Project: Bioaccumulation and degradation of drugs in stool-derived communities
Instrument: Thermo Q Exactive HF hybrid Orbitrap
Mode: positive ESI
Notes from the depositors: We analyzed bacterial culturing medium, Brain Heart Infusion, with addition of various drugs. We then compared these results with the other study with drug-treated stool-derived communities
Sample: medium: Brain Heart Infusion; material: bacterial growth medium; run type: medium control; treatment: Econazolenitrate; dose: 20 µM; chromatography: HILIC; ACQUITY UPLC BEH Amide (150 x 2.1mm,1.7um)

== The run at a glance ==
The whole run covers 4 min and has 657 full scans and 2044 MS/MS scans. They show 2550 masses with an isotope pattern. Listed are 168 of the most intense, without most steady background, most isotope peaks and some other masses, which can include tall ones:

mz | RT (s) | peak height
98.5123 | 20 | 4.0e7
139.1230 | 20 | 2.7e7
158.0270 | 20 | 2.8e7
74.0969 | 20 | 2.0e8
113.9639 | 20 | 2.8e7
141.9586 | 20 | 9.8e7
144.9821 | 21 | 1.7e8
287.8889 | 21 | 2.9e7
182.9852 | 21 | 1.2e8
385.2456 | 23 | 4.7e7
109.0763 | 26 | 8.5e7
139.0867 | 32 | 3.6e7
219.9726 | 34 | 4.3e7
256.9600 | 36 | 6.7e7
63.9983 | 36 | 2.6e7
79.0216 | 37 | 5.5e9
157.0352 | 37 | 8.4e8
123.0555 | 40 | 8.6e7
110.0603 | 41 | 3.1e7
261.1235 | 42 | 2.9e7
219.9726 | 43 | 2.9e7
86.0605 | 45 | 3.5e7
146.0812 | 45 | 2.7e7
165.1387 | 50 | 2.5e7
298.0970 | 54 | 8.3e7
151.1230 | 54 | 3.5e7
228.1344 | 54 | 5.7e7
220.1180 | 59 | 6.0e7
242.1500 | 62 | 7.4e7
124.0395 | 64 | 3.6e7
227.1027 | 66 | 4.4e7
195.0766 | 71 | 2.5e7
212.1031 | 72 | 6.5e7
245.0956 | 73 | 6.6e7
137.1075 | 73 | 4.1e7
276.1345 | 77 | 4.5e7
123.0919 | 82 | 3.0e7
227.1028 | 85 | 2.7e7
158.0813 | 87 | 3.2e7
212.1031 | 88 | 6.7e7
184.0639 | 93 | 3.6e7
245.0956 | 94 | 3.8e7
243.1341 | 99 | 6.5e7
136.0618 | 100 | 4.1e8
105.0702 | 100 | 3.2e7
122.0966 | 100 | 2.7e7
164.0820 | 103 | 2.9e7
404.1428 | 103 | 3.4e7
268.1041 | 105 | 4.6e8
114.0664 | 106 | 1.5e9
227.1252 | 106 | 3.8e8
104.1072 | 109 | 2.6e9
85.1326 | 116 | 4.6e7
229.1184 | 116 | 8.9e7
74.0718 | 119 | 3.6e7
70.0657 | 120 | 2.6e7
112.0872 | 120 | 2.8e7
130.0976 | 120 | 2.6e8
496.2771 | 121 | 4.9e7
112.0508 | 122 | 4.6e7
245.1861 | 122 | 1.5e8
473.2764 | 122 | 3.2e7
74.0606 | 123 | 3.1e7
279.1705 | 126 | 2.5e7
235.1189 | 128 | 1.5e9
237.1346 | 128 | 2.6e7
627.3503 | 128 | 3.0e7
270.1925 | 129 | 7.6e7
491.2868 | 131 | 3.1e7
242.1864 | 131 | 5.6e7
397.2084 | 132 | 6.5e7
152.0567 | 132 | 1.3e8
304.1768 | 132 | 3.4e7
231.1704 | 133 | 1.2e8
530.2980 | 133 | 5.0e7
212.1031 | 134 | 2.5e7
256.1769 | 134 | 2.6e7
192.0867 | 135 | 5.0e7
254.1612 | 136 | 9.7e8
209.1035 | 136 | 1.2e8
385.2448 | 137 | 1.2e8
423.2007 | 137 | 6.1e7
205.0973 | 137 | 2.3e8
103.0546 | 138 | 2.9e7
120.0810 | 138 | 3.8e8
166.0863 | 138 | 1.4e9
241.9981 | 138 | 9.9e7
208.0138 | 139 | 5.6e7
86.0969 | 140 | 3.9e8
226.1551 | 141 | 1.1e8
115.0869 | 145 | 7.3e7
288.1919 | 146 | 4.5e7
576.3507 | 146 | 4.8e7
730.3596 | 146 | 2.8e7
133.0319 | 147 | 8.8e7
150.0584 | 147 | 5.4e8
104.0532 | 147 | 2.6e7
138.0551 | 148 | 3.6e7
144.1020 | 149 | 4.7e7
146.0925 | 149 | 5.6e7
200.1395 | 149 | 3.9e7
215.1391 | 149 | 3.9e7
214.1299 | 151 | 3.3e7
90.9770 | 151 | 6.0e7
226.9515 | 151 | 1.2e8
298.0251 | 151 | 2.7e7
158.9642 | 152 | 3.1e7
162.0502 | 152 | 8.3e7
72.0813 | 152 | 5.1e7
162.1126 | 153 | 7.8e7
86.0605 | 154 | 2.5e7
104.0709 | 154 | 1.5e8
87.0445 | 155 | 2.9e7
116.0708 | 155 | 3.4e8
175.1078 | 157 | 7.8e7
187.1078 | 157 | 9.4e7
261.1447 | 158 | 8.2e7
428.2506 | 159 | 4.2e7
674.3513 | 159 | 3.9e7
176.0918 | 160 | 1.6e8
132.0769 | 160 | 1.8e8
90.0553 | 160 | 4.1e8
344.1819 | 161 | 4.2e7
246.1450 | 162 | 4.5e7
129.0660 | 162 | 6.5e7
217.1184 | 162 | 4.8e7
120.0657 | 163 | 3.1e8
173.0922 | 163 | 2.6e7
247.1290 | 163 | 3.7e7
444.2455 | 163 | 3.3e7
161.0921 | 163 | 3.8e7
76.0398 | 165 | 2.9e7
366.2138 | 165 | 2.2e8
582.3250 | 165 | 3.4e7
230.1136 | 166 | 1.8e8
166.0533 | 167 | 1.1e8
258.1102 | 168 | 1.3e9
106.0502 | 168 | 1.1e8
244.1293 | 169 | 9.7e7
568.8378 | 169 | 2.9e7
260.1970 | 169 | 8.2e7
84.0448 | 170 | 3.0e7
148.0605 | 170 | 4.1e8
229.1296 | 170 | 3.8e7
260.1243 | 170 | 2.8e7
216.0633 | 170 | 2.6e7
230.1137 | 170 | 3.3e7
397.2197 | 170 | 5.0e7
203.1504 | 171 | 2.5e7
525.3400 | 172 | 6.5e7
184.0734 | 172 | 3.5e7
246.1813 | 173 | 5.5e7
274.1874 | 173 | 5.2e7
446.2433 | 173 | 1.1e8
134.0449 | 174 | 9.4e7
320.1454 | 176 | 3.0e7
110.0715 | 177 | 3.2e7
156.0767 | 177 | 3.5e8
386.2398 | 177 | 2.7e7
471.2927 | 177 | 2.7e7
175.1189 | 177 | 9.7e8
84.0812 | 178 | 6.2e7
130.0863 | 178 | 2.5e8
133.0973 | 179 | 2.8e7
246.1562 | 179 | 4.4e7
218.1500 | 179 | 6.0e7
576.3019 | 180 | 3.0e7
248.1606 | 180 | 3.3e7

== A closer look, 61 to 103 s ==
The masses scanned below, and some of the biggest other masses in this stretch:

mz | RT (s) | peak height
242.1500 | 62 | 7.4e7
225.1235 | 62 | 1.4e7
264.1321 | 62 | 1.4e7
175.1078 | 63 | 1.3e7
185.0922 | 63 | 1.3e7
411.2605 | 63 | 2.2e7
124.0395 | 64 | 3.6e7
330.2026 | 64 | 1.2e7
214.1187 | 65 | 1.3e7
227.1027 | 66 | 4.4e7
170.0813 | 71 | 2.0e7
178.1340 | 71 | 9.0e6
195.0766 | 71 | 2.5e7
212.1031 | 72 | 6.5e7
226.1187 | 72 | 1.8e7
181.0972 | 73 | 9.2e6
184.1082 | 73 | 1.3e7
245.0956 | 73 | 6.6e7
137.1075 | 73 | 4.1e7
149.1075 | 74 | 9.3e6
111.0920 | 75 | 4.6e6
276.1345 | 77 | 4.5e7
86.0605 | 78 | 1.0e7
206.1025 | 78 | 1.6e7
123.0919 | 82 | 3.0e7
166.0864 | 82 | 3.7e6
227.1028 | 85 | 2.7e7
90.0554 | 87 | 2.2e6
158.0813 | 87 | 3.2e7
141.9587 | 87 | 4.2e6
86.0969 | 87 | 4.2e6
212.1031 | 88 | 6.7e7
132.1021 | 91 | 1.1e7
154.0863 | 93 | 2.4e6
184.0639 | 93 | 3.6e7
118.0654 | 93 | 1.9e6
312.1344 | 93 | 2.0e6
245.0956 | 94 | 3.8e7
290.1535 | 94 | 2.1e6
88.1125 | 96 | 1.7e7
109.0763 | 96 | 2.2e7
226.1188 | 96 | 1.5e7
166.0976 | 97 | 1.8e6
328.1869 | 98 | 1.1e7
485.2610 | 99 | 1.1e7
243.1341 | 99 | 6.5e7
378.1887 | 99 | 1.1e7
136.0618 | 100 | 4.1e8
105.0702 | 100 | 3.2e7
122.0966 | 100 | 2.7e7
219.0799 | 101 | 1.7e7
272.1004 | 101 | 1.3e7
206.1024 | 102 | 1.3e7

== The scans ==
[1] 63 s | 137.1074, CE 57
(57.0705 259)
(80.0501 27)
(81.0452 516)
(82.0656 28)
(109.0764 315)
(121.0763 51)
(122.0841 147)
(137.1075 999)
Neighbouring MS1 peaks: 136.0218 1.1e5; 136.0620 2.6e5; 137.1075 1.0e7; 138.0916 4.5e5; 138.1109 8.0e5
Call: Assigned ions: 121.0763 C7H9N2+, 109.0764 C6H9N2+, 81.0452 C4H5N2+, 57.0705 C4H9+. The ion is C8H13N2+.

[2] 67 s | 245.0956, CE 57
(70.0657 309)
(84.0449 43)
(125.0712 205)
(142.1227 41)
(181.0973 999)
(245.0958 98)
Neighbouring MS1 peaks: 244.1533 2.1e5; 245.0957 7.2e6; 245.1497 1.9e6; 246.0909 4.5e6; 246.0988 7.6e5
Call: The ion is C10H17N2O3S+.

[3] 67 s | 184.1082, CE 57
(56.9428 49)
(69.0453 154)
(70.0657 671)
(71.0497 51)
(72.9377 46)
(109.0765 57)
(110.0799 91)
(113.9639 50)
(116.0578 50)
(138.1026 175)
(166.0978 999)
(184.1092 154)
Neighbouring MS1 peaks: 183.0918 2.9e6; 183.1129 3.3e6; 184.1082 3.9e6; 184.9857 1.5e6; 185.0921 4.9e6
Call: The ion is C8H14N3O2+.

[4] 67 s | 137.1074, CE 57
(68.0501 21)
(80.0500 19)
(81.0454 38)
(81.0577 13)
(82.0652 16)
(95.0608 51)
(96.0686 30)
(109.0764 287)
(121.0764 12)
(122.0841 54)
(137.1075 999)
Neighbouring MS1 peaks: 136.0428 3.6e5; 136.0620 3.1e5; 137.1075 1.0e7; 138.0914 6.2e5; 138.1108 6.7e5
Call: Fragment formulas: 109.0764 C6H9N2+, 95.0608 C5H7N2+, 81.0454 C4H5N2+. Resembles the [M]+ spectrum of 1-Ethyl-3-methylimidazolium (CCn1cc[n+](C)c1, m/z 111.0917); the precursor differs by +C2H2. 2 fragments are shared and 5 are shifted. That gives C8H13N2+. Reads as C2H2 more (two carbons and a double bond). The formula is firmer than the structure.

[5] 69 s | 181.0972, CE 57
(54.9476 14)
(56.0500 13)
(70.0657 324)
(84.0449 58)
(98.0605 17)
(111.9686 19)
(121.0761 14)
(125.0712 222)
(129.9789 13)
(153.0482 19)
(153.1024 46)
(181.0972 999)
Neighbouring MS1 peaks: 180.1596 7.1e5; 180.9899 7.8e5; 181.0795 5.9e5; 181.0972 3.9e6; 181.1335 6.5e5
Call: Comes out with scan 2, which has this ion among its fragments, so it may be a piece broken off in the ion source. Going by this scan only: The ion is C9H13N2O2+. Possibly formed in the source.

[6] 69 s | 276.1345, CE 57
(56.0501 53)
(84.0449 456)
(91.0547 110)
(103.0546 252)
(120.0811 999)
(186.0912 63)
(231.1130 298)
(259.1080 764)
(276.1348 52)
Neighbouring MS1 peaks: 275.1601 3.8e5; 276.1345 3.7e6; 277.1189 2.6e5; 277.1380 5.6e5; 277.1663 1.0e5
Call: Assigned product ions: 259.1080 C14H15N2O3+, 120.0811 C8H10N+. The ion is C14H18N3O3+.

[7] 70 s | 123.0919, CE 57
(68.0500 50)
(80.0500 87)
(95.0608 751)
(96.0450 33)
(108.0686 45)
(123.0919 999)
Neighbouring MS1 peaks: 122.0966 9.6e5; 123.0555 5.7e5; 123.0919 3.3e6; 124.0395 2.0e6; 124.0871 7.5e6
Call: Peaks explained: 95.0608 C5H7N2+, 80.0500 C5H6N+, 68.0500 C4H6N+. The ion is C7H11N2+.

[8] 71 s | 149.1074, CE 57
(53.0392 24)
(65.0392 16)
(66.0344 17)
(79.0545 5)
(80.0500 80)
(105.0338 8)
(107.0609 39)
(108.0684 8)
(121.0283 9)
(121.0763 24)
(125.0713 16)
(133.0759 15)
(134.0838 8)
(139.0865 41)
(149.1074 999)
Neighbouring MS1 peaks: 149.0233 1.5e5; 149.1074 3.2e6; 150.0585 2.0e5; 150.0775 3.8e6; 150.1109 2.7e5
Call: Fragment formulas: 121.0763 C7H9N2+, 107.0609 C6H7N2+, 80.0500 C5H6N+, 66.0344 C4H4N+, 65.0392 C5H5+, 53.0392 C4H5+. The ion is C9H13N2+.

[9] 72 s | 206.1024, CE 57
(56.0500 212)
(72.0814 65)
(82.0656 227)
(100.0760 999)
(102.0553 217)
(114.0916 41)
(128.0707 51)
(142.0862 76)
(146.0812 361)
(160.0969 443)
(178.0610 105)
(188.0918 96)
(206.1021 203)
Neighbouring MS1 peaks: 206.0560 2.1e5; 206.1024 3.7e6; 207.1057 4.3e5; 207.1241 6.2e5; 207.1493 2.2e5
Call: Assigned ions: 160.0969 C7H14NO3+, 146.0812 C6H12NO3+, 100.0760 C5H10NO+. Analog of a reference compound (CC(=O)OC(C)C(NC(C)C(O)O)C(=O)O); mass difference -30.0106, -CH2O. 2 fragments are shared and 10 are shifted. Ion C8H16NO5+, neutral C8H15NO5. The formula is firmer than the structure.

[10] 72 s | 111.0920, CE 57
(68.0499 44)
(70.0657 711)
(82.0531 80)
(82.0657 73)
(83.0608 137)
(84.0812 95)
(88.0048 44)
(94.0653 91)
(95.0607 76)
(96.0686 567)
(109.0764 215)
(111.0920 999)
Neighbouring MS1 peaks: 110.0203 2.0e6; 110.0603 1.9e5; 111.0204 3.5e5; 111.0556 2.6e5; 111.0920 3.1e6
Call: Assigned product ions: 95.0607 C5H7N2+, 94.0653 C6H8N+, 84.0812 C5H10N+, 83.0608 C4H7N2+, 82.0657 C5H8N+, 70.0657 C4H8N+. The ion is C6H11N2+.

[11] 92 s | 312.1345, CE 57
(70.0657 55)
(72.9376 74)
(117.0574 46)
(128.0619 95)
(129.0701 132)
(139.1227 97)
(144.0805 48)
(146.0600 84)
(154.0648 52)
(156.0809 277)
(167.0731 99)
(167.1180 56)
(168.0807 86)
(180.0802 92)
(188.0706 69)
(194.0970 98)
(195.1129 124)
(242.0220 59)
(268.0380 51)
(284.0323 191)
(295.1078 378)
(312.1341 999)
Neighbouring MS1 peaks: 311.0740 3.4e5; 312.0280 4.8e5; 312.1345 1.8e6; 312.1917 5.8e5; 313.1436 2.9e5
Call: Best ion formula, uncertain: C17H18N3O3+. This spectrum alone may not be enough to confirm it.

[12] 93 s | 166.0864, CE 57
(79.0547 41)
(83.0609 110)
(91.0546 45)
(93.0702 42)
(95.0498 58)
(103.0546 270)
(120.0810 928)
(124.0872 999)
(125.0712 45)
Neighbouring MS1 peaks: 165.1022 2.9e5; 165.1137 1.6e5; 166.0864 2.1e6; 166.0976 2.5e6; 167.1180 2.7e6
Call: Fragment formulas: 120.0810 C8H10N+, 103.0546 C8H7+, 95.0498 C6H7O+, 91.0546 C7H7+. Best structure, with high confidence: Phenylalanine, NC(Cc1ccccc1)C(=O)O (C9H11NO2, [M+H]+). The spectrum may be mixed.
Possible structures for C9H11NO2 [M+H]+ (probability): Phenylalanine, NC(Cc1ccccc1)C(=O)O, p=0.91; not listed, p=0.09

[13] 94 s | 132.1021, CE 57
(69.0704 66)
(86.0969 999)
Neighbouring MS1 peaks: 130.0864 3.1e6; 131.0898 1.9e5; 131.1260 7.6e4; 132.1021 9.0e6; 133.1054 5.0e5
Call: Assigned product ions: 86.0969 C5H12N+, 69.0704 C5H9+. Ion C6H14NO2+, likely [M+H]+ of C6H13NO2; structure open. Likely class: Carboxylic acids and derivatives.
Possible structures for C6H13NO2 [M+H]+ (probability): Leucine, CC(C)CC(N)C(=O)O, p=0.34; Isoleucine, CCC(C)C(N)C(=O)O, p=0.10; Norleucine, CCCCC(N)C(=O)O, p=0.04; not listed, p=0.52

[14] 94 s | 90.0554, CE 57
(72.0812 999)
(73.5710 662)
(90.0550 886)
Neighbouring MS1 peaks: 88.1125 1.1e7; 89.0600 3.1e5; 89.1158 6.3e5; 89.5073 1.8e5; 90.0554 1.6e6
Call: Best ion formula, uncertain: C3H8NO2+. This scan alone may not settle the call. Much of the strong signal is not assigned to this ion.

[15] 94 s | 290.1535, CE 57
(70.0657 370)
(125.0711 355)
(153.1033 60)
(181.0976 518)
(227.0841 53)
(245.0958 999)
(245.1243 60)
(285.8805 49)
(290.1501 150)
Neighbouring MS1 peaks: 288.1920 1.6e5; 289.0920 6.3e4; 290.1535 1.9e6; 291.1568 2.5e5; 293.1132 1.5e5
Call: Fragment formulas: 245.0958 C10H17N2O3S+, 181.0976 C9H13N2O2+, 125.0711 C6H9N2O+, 70.0657 C4H8N+. Best ion formula, uncertain: C12H24N3O3S+.

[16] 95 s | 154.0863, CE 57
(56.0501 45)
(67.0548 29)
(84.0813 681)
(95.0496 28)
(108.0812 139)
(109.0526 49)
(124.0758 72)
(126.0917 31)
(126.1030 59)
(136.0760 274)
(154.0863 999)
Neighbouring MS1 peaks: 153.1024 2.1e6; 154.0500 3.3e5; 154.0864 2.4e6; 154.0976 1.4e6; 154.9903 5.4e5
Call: Fragment formulas: 136.0760 C8H10NO+, 108.0812 C7H10N+, 84.0813 C5H10N+. Ion C8H12NO2+, likely [M+H]+ of C8H11NO2; structure open.

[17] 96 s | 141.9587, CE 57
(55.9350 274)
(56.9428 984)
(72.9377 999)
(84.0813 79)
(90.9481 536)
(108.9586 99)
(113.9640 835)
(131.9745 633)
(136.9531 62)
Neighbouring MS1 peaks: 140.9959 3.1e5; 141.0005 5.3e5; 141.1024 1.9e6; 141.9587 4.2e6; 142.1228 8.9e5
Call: Reads as inorganic or metal-containing ion.

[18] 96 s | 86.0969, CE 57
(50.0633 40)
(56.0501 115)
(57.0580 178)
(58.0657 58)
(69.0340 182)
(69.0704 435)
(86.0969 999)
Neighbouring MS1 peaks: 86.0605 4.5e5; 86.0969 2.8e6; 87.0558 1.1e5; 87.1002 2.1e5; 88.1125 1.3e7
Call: Peaks explained: 69.0704 C5H9+, 58.0657 C3H8N+, 56.0501 C3H6N+. Ion C5H12N+, likely [M+H]+ of C5H11N; structure open.
Possible structures for C5H11N [M+H]+ (probability): pentan-2-imine, CCCC(C)=N, p=0.15; Piperidine, C1CCNCC1, p=0.10; not listed, p=0.75

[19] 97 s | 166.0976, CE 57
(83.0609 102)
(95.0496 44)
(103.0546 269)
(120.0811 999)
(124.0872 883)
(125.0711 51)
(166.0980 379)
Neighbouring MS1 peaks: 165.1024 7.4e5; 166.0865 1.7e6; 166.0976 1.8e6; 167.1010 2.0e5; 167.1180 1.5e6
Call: Assigned ions: 124.0872 C6H10N3+, 83.0609 C4H7N2+. Ion C8H12N3O+, likely [M+H]+ of C8H11N3O; structure open.

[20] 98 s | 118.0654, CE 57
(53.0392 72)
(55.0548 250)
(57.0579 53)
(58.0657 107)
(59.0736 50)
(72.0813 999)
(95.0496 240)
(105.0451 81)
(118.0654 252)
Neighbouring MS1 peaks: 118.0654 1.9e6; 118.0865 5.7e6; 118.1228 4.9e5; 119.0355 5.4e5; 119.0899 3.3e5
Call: The ion is C8H8N+. Possibly formed in the source. Much of the strong signal is not assigned to this ion. The spectrum may be mixed.

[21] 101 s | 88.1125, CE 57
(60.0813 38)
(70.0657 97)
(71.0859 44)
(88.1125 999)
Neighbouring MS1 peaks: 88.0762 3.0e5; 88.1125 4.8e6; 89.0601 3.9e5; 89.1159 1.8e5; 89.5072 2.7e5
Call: Assigned ions: 71.0859 C5H11+, 60.0813 C3H10N+. The ion is C5H14N+.

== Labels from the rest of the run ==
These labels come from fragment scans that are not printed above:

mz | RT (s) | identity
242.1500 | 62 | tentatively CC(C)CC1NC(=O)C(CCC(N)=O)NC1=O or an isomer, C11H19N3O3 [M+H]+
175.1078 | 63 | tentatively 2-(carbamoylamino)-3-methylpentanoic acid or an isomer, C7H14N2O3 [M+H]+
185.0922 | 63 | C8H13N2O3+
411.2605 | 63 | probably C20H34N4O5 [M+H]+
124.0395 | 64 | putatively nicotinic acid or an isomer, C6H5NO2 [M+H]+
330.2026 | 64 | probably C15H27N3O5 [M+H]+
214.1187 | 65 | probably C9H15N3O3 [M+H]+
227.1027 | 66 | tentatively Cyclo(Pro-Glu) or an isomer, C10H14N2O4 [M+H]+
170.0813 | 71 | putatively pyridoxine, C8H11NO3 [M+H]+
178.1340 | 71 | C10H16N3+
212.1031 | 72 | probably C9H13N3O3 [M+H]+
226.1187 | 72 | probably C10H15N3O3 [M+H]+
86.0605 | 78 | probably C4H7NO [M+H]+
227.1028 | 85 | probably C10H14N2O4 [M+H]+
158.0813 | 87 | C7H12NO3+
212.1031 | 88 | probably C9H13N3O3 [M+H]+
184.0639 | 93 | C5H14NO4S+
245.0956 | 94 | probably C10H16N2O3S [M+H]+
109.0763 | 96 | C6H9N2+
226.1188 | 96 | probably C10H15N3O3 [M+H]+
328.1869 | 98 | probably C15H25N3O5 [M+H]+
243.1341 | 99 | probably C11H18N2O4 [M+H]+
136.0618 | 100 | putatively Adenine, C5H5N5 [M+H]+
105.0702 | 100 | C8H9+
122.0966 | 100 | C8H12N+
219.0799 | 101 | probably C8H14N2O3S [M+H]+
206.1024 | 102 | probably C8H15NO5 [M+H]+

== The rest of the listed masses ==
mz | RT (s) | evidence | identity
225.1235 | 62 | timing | probably [M+H-NH3]+ of the molecule that gives 242.1500 (tentatively CC(C)CC1NC(=O)C(CCC(N)=O)NC1=O or an isomer)
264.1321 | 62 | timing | probably [M+Na]+ of the molecule that gives 242.1500 (tentatively CC(C)CC1NC(=O)C(CCC(N)=O)NC1=O or an isomer)
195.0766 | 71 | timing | probably [M+H-NH3]+ of the molecule that gives 212.1031 (C9H13N3O3)
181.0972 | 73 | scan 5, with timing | C9H13N2O2+, probably an in-source fragment of the molecule that gives 245.0956 (C10H17N2O3S+)
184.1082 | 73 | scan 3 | C8H14N3O2+
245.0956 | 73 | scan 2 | C10H17N2O3S+
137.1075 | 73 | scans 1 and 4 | C8H13N2+
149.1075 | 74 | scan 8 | C9H13N2+
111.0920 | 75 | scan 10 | C6H11N2+
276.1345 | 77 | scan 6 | C14H18N3O3+
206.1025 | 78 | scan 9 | C8H16NO5+
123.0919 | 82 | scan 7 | C7H11N2+
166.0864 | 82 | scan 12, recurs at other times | Phenylalanine, C9H11NO2 [M+H]+ (the spectrum may be mixed) (perhaps background, or a peak's tail)
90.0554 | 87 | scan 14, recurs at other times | tentatively C3H8NO2+ (the spectrum may be mixed) (perhaps background, or a peak's tail)
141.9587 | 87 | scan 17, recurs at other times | probably an inorganic or metal-containing ion (perhaps background, or a peak's tail)
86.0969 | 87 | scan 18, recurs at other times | probably C5H11N [M+H]+ (perhaps background, or a peak's tail)
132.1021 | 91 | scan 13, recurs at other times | probably C6H13NO2 [M+H]+ (perhaps background, or a peak's tail)
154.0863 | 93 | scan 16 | probably C8H11NO2 [M+H]+
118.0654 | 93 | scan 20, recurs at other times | probably C8H8N+ (the spectrum may be mixed) (perhaps background, or a peak's tail)
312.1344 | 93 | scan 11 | tentatively C17H18N3O3+
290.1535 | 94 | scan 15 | tentatively C12H24N3O3S+
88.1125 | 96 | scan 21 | probably C5H14N+
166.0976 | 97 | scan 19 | probably C8H11N3O [M+H]+
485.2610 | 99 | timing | probably [2M+H]+ of the molecule that gives 243.1341 (C11H18N2O4)
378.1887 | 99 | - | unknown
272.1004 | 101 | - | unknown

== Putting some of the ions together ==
- At 62 s, 3 masses probably come from one molecule, tentatively CC(C)CC1NC(=O)C(CCC(N)=O)NC1=O or an isomer (C11H19N3O3): 242.1500 [M+H]+, 264.1321 [M+Na]+ and 225.1235 [M+H-NH3]+.
- At 72 s, 2 masses probably come from one molecule, C9H13N3O3: 212.1031 [M+H]+ and 195.0766 [M+H-NH3]+.
- At 99 s, 2 masses probably come from one molecule, C11H18N2O4: 243.1341 [M+H]+ and 485.2610 [2M+H]+.